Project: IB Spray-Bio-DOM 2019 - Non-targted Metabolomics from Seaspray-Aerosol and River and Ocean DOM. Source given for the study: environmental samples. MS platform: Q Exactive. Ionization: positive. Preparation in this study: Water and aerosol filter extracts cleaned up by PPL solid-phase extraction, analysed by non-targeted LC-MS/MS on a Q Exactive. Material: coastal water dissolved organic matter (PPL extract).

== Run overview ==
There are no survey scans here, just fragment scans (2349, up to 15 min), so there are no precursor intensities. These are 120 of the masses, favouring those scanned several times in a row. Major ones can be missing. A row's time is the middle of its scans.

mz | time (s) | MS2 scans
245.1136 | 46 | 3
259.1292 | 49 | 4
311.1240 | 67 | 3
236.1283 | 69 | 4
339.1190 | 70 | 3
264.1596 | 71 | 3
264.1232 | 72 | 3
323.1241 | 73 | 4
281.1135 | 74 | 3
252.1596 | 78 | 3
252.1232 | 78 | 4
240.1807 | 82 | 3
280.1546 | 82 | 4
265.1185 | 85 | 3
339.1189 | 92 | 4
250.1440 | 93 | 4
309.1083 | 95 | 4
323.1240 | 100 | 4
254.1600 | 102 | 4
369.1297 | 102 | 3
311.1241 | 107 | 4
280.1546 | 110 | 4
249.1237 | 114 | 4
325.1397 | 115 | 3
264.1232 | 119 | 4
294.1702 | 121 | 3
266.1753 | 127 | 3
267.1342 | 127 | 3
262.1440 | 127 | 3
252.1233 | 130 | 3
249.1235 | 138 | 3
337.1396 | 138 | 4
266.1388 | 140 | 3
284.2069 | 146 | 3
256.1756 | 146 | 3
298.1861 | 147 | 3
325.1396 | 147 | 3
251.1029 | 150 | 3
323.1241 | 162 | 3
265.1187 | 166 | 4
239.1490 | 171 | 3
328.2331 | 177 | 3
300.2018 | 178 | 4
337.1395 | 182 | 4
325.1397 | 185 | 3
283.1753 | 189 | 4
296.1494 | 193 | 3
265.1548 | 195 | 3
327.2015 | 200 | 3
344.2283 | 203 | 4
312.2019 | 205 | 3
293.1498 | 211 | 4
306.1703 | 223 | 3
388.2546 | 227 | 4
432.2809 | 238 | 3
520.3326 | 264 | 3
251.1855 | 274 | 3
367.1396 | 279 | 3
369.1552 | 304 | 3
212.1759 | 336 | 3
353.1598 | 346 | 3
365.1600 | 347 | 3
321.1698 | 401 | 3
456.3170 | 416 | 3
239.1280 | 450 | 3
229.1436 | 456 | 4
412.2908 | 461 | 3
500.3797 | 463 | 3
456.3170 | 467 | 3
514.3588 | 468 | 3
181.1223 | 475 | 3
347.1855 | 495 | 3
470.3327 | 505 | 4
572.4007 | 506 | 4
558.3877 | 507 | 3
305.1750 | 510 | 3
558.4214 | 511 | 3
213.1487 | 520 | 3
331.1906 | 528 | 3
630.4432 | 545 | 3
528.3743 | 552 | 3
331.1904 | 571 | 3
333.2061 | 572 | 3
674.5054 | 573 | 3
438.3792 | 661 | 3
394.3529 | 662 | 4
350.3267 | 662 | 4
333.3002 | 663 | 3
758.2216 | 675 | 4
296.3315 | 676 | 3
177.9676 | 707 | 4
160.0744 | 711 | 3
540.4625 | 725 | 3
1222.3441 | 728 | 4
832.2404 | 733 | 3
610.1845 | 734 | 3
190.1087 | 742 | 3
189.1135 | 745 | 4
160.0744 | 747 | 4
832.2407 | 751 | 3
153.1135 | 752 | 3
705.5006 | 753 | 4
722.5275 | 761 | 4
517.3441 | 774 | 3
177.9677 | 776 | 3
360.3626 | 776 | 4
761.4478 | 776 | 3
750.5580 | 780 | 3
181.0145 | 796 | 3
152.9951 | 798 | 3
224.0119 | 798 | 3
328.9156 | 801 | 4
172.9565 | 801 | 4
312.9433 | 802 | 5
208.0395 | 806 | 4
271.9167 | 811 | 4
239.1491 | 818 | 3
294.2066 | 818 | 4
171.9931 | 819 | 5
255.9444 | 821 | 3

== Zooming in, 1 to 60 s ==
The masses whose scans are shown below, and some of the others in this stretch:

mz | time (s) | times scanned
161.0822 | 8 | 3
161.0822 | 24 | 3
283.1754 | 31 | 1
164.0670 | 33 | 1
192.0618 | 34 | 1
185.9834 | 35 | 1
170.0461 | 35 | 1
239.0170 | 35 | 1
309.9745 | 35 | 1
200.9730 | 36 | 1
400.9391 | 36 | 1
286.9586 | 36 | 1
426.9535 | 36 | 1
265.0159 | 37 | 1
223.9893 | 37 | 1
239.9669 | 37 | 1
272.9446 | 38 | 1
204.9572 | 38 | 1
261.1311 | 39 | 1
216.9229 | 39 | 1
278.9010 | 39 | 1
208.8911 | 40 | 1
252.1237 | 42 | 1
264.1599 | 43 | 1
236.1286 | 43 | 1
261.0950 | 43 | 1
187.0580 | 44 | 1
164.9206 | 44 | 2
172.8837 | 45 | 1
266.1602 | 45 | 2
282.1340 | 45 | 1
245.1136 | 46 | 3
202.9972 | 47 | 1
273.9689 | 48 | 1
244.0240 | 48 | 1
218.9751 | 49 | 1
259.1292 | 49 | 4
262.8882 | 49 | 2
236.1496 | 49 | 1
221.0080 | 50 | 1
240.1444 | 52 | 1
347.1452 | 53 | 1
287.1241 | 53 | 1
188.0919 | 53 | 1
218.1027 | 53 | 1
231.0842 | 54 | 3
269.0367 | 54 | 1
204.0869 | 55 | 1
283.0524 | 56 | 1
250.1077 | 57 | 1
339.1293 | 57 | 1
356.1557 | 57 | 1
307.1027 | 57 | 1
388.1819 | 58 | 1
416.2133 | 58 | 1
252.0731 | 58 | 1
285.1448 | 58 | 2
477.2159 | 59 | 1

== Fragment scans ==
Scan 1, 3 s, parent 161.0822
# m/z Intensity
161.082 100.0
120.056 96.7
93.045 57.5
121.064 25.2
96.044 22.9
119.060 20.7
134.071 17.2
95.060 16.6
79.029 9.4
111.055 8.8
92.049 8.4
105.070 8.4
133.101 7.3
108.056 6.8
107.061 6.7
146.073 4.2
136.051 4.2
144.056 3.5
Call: Composition C8H9N4+; not identified further. (p = 0.97).
Peak assignments: 79.029 C4H3N2+ (loss of C4H6N2); 92.049 C6H6N+ (loss of C2H3N3); 93.045 C5H5N2+ (loss of C3H4N2); 95.060 C5H7N2+ (loss of C3H2N2); 107.061 C6H7N2+ (loss of C2H2N2); 108.056 C5H6N3+ (loss of C3H3N); 119.060 C7H7N2+ (loss of CH2N2); 120.056 C6H6N3+ (loss of C2H3N); 121.064 C6H7N3+•; 134.071 C7H8N3+ (loss of HCN); 161.082 C8H9N4+ (precursor)

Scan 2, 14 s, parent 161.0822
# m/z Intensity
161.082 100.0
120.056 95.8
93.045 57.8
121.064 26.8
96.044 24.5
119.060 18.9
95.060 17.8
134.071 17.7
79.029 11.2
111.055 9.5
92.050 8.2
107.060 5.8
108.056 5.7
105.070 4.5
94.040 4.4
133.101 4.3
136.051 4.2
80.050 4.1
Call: Composition C8H9N4+; not identified further. (p = 0.97).
Peak assignments: 79.029 C4H3N2+ (loss of C4H6N2); 80.050 C5H6N+ (loss of C3H3N3); 92.050 C6H6N+ (loss of C2H3N3); 93.045 C5H5N2+ (loss of C3H4N2); 94.040 C4H4N3+ (loss of C4H5N); 95.060 C5H7N2+ (loss of C3H2N2); 107.060 C6H7N2+ (loss of C2H2N2); 108.056 C5H6N3+ (loss of C3H3N); 119.060 C7H7N2+ (loss of CH2N2); 120.056 C6H6N3+ (loss of C2H3N); 121.064 C6H7N3+•; 134.071 C7H8N3+ (loss of HCN); 161.082 C8H9N4+ (precursor)

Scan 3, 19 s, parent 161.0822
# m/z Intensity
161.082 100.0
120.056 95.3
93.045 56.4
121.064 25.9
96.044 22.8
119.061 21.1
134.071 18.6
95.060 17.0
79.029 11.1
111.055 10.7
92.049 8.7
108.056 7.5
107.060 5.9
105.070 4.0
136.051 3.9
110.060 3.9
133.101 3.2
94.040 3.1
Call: Composition C8H9N4+; not identified further. (p = 0.97).
Peak assignments: 79.029 C4H3N2+ (loss of C4H6N2); 92.049 C6H6N+ (loss of C2H3N3); 93.045 C5H5N2+ (loss of C3H4N2); 95.060 C5H7N2+ (loss of C3H2N2); 107.060 C6H7N2+ (loss of C2H2N2); 108.056 C5H6N3+ (loss of C3H3N); 119.061 C7H7N2+ (loss of CH2N2); 120.056 C6H6N3+ (loss of C2H3N); 121.064 C6H7N3+•; 134.071 C7H8N3+ (loss of HCN); 161.082 C8H9N4+ (precursor)

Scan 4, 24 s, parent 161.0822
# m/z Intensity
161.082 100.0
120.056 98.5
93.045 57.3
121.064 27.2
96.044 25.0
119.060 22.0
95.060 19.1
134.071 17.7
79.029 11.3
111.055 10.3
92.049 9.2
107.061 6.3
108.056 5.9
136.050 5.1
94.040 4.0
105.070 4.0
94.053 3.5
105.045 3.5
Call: Composition C8H9N4+; not identified further. (p = 0.97).
Peak assignments: 79.029 C4H3N2+ (loss of C4H6N2); 92.049 C6H6N+ (loss of C2H3N3); 93.045 C5H5N2+ (loss of C3H4N2); 94.040 C4H4N3+ (loss of C4H5N); 95.060 C5H7N2+ (loss of C3H2N2); 107.061 C6H7N2+ (loss of C2H2N2); 108.056 C5H6N3+ (loss of C3H3N); 119.060 C7H7N2+ (loss of CH2N2); 120.056 C6H6N3+ (loss of C2H3N); 121.064 C6H7N3+•; 134.071 C7H8N3+ (loss of HCN); 161.082 C8H9N4+ (precursor)

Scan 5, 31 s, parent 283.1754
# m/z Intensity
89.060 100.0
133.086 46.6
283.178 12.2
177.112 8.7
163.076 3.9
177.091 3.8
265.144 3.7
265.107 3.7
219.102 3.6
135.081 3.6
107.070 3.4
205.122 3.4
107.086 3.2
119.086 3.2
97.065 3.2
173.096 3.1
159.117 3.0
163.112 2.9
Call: [M+H]+ of C12H26O7; best candidate, uncertain: Hexaethylene glycol, OCCOCCOCCOCCOCCOCCO. (p = 0.67). Likely class: Organooxygen compounds.
Peak assignments: 89.060 C4H9O2+; 133.086 C6H13O3+; 177.112 C8H17O4+; 283.178 C12H27O7+ (precursor)
Possible structures for C12H26O7 [M+H]+ (probability): Hexaethylene glycol, OCCOCCOCCOCCOCCOCCO, p=0.67; none of these, p=0.33

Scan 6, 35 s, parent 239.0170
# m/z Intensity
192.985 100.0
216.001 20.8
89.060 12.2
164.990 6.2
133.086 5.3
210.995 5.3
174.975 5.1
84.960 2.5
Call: Probably not a sample metabolite as such: calcium adduct ion, CaC8H11N2O2S+. (p = 0.56)

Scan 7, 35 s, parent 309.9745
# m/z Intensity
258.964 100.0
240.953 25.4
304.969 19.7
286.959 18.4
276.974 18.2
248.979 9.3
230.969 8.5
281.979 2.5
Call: Reads as inorganic or metal-containing ion. (p = 0.80)

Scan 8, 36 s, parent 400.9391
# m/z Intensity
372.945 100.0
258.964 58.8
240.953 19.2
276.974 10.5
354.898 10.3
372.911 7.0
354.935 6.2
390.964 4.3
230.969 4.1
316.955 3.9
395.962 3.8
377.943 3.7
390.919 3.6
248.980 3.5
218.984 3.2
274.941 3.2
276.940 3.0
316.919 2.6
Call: Reads as inorganic or metal-containing ion. (p = 0.80)

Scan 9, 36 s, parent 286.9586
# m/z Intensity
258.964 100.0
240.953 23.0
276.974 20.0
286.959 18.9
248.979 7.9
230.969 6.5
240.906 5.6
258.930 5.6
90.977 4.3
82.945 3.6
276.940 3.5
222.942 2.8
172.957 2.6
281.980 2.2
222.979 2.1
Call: Reads as inorganic or metal-containing ion. (p = 0.80)

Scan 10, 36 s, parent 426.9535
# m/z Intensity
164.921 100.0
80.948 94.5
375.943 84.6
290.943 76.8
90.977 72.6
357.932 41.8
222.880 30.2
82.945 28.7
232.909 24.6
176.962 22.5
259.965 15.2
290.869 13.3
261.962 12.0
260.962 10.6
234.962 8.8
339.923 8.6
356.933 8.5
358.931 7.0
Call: Reads as inorganic or metal-containing ion. (p = 0.80)

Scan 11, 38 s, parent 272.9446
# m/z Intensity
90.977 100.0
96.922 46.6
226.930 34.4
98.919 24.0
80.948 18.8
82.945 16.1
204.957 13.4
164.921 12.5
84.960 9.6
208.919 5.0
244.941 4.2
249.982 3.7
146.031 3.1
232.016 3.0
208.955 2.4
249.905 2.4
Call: Reads as inorganic or metal-containing ion. (p = 0.80)

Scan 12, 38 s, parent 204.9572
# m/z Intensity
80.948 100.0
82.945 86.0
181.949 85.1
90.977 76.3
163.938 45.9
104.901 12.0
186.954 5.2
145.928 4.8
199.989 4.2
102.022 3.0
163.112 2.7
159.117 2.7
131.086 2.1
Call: Reads as inorganic or metal-containing ion. (p = 0.80)

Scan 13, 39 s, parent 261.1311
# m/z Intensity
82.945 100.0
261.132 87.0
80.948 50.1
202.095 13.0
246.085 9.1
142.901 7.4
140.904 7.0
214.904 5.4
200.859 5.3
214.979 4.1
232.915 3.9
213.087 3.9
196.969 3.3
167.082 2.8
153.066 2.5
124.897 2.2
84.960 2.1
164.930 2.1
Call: Reads as inorganic or metal-containing ion. (p = 0.80)

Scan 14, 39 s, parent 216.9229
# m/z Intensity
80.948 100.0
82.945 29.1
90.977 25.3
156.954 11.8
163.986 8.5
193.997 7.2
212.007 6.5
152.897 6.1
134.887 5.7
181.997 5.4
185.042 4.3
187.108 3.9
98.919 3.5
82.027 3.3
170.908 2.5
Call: Reads as inorganic or metal-containing ion. (p = 0.80)

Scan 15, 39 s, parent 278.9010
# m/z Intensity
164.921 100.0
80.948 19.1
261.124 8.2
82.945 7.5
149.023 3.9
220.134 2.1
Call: Reads as inorganic or metal-containing ion. (p = 0.80)

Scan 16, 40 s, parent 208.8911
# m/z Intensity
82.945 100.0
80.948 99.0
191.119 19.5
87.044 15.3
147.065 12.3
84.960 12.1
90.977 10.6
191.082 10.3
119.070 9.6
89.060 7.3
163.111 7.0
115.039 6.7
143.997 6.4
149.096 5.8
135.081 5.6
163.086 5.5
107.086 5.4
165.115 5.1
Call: Reads as inorganic or metal-containing ion. (p = 0.80)

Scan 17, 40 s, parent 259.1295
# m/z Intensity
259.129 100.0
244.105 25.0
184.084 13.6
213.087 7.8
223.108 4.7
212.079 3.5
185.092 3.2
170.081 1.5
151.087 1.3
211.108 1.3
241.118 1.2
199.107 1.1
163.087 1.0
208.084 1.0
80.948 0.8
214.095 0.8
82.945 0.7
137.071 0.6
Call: C11H19N2O5+; most likely C11H18N2O5 as [M+H]+. No structure assigned. (p = 1.00).
Peak assignments: 151.087 C8H11N2O+; 163.087 C9H11N2O+; 170.081 C8H12NO3+ (loss of C3H7NO2); 184.084 C8H12N2O3+•; 185.092 C8H13N2O3+ (loss of C3H6O2); 199.107 C9H15N2O3+ (loss of C2H4O2); 211.108 C10H15N2O3+ (loss of CH4O2); 212.079 C9H12N2O4+•; 213.087 C9H13N2O4+ (loss of C2H6O); 223.108 C11H15N2O3+ (loss of 2 H2O); 241.118 C11H17N2O4+ (loss of H2O); 244.105 C10H16N2O5+•; 259.129 C11H19N2O5+ (precursor)
Possible structures for C11H18N2O5 [M+H]+ (probability): aplysiapalythine C, CN=C1CC(O)(CO)CC(NCC(=O)O)=C1OC, p=0.29; COC1=C(NC=C(O)CO)CC(O)(CO)CC1=N (in silico), p=0.06; none of these, p=0.65

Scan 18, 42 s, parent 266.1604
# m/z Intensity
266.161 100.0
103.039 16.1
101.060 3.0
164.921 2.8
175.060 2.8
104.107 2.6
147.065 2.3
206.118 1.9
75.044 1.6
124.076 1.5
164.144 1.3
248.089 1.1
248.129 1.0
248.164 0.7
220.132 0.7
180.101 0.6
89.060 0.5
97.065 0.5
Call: Mass differences fit C6H10O5 to 104.107. Fragments with one fitting formula: 147.065 C6H11O4+, 104.107 C5H14NO+, 103.039 C4H7O3+, 101.060 C5H9O2+, 75.044 C3H7O2+. Often a marker: 104.107 (choline); isomers are possible. Tentative formulas, best first: C11H24NO6+ 0.28.

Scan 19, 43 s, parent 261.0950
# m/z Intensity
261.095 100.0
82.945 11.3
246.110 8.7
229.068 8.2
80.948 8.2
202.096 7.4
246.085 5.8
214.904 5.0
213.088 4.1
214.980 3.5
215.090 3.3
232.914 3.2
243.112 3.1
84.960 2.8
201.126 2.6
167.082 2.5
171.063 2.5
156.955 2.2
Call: Mass differences fit CH4O to 229.068, CH2O2 to 215.090. Fragments with one fitting formula: 167.082 C8H11N2O2+.

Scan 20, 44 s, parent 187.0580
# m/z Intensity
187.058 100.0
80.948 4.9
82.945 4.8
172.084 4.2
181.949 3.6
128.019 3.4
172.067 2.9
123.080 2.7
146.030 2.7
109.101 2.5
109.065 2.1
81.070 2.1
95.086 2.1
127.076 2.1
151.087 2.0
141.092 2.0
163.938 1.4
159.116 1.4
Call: Not annotated.

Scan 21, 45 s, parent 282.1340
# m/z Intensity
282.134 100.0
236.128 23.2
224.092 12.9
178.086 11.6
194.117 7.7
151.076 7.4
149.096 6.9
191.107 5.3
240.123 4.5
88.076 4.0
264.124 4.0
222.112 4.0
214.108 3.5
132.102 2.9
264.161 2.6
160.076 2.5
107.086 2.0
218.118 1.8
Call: C14H20NO5+; most likely C14H19NO5 as [M+H]+. No structure assigned. (p = 0.93). Likely class: Carboxylic acids and derivatives.
Peak assignments: 88.076 C4H10NO+; 107.086 C8H11+; 132.102 C6H14NO2+; 149.096 C10H13O+; 151.076 C9H11O2+; 160.076 C10H10NO+; 178.086 C10H12NO2+; 191.107 C12H15O2+ (loss of C2H5NO3); 194.117 C11H16NO2+ (loss of C3H4O3); 214.108 C10H16NO4+ (loss of C4H4O); 218.118 C13H16NO2+ (loss of CH2O2 + H2O); 222.112 C12H16NO3+ (loss of C2H4O2); 224.092 C11H14NO4+ (loss of C3H6O); 236.128 C13H18NO3+ (loss of CH2O2); 240.123 C12H18NO4+ (loss of C2H2O); 264.124 C14H18NO4+ (loss of H2O); 282.134 C14H20NO5+ (precursor)
Possible structures for C14H19NO5 [M+H]+ (probability): CC(=O)C=CC=C(C)C1CNC(C(=O)O)C1CC(=O)O (in silico), p=0.22; none of these, p=0.78

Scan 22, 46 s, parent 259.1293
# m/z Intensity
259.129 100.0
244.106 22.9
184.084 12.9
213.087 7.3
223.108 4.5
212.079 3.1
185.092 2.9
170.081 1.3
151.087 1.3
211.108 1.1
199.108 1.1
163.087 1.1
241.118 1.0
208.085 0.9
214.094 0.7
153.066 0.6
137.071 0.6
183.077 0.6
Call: C11H19N2O5+; most likely C11H18N2O5 as [M+H]+. No structure assigned. (p = 1.00).
Peak assignments: 151.087 C8H11N2O+; 163.087 C9H11N2O+; 170.081 C8H12NO3+ (loss of C3H7NO2); 184.084 C8H12N2O3+•; 185.092 C8H13N2O3+ (loss of C3H6O2); 199.108 C9H15N2O3+ (loss of C2H4O2); 211.108 C10H15N2O3+ (loss of CH4O2); 212.079 C9H12N2O4+•; 213.087 C9H13N2O4+ (loss of C2H6O); 223.108 C11H15N2O3+ (loss of 2 H2O); 241.118 C11H17N2O4+ (loss of H2O); 244.106 C10H16N2O5+•; 259.129 C11H19N2O5+ (precursor)
Possible structures for C11H18N2O5 [M+H]+ (probability): aplysiapalythine C, CN=C1CC(O)(CO)CC(NCC(=O)O)=C1OC, p=0.29; COC1=C(NC=C(O)CO)CC(O)(CO)CC1=N (in silico), p=0.06; none of these, p=0.65

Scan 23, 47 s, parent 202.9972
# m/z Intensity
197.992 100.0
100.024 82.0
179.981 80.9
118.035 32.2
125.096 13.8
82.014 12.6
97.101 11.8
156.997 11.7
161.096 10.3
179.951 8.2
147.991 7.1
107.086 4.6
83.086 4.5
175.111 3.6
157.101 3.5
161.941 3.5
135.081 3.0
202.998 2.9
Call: No annotation.

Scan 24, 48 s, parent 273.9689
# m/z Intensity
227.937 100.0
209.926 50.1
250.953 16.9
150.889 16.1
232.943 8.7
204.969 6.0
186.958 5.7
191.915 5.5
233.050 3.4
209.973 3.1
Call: Reads as inorganic or metal-containing ion. (p = 0.80)

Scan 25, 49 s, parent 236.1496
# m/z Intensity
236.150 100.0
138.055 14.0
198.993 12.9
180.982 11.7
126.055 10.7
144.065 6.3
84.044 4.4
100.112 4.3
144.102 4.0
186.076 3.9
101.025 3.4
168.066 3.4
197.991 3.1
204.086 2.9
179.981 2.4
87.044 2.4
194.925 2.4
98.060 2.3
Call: Tentative composition C10H22NO5+. Another ion of the same compound would help confirm this.

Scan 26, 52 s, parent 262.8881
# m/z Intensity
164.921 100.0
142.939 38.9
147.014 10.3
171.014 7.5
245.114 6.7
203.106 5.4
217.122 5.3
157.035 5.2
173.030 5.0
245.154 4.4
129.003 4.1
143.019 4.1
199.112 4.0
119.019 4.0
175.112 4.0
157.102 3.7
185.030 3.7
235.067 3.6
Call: Reads as inorganic or metal-containing ion. A better scan would help confirm this. (p = 0.78)

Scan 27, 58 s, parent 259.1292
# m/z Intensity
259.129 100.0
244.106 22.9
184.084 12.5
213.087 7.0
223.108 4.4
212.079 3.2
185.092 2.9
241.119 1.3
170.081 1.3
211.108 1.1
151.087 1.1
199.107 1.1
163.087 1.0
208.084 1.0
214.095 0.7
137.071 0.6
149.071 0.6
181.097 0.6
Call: C11H19N2O5+; most likely C11H18N2O5 as [M+H]+. No structure assigned. (p = 1.00).
Peak assignments: 151.087 C8H11N2O+; 163.087 C9H11N2O+; 170.081 C8H12NO3+ (loss of C3H7NO2); 184.084 C8H12N2O3+•; 185.092 C8H13N2O3+ (loss of C3H6O2); 199.107 C9H15N2O3+ (loss of C2H4O2); 211.108 C10H15N2O3+ (loss of CH4O2); 212.079 C9H12N2O4+•; 213.087 C9H13N2O4+ (loss of C2H6O); 223.108 C11H15N2O3+ (loss of 2 H2O); 241.119 C11H17N2O4+ (loss of H2O); 244.106 C10H16N2O5+•; 259.129 C11H19N2O5+ (precursor)
Possible structures for C11H18N2O5 [M+H]+ (probability): aplysiapalythine C, CN=C1CC(O)(CO)CC(NCC(=O)O)=C1OC, p=0.29; COC1=C(NC=C(O)CO)CC(O)(CO)CC1=N (in silico), p=0.06; none of these, p=0.65

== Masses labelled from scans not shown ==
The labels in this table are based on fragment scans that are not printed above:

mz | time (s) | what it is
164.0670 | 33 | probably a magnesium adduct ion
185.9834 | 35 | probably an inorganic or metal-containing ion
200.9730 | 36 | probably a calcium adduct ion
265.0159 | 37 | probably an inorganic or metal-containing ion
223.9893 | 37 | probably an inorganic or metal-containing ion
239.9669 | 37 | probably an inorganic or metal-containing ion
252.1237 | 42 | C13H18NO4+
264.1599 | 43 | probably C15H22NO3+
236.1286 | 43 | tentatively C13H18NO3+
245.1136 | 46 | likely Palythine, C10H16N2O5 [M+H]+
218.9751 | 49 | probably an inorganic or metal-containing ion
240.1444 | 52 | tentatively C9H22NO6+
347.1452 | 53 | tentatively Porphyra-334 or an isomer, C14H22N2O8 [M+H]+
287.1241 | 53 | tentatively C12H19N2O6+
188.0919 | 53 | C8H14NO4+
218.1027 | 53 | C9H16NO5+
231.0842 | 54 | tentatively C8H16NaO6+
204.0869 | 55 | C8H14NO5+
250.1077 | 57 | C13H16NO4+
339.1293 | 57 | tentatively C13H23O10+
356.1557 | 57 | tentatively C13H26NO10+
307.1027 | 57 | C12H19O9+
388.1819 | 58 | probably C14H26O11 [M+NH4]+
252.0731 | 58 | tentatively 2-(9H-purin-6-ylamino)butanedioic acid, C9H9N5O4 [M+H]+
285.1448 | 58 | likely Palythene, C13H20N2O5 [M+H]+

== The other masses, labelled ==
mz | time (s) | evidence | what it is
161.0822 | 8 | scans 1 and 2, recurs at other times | C8H9N4+ (perhaps background, or a peak's tail)
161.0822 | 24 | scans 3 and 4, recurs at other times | C8H9N4+ (perhaps background, or a peak's tail)
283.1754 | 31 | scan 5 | tentatively Hexaethylene glycol, C12H26O7 [M+H]+, usually a lab contaminant
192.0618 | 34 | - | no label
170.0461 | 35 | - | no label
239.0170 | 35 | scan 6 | probably a calcium adduct ion
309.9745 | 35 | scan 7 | probably an inorganic or metal-containing ion
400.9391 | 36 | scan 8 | probably an inorganic or metal-containing ion
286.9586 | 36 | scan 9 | probably an inorganic or metal-containing ion
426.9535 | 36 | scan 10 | probably an inorganic or metal-containing ion
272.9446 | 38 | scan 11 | probably an inorganic or metal-containing ion
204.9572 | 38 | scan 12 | probably an inorganic or metal-containing ion
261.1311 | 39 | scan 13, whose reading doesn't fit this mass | no label
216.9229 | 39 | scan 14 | probably an inorganic or metal-containing ion
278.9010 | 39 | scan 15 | probably an inorganic or metal-containing ion
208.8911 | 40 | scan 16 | probably an inorganic or metal-containing ion
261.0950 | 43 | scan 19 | no label
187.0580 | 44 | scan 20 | no label
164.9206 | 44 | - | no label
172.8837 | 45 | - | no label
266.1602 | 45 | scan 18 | no label
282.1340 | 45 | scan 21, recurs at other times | probably C14H19NO5 [M+H]+ (perhaps background, or a peak's tail)
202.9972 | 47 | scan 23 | no label
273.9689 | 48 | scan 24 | probably an inorganic or metal-containing ion
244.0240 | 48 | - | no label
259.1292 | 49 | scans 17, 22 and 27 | probably C11H18N2O5 [M+H]+
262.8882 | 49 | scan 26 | probably an inorganic or metal-containing ion
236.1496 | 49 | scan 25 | tentatively C10H22NO5+
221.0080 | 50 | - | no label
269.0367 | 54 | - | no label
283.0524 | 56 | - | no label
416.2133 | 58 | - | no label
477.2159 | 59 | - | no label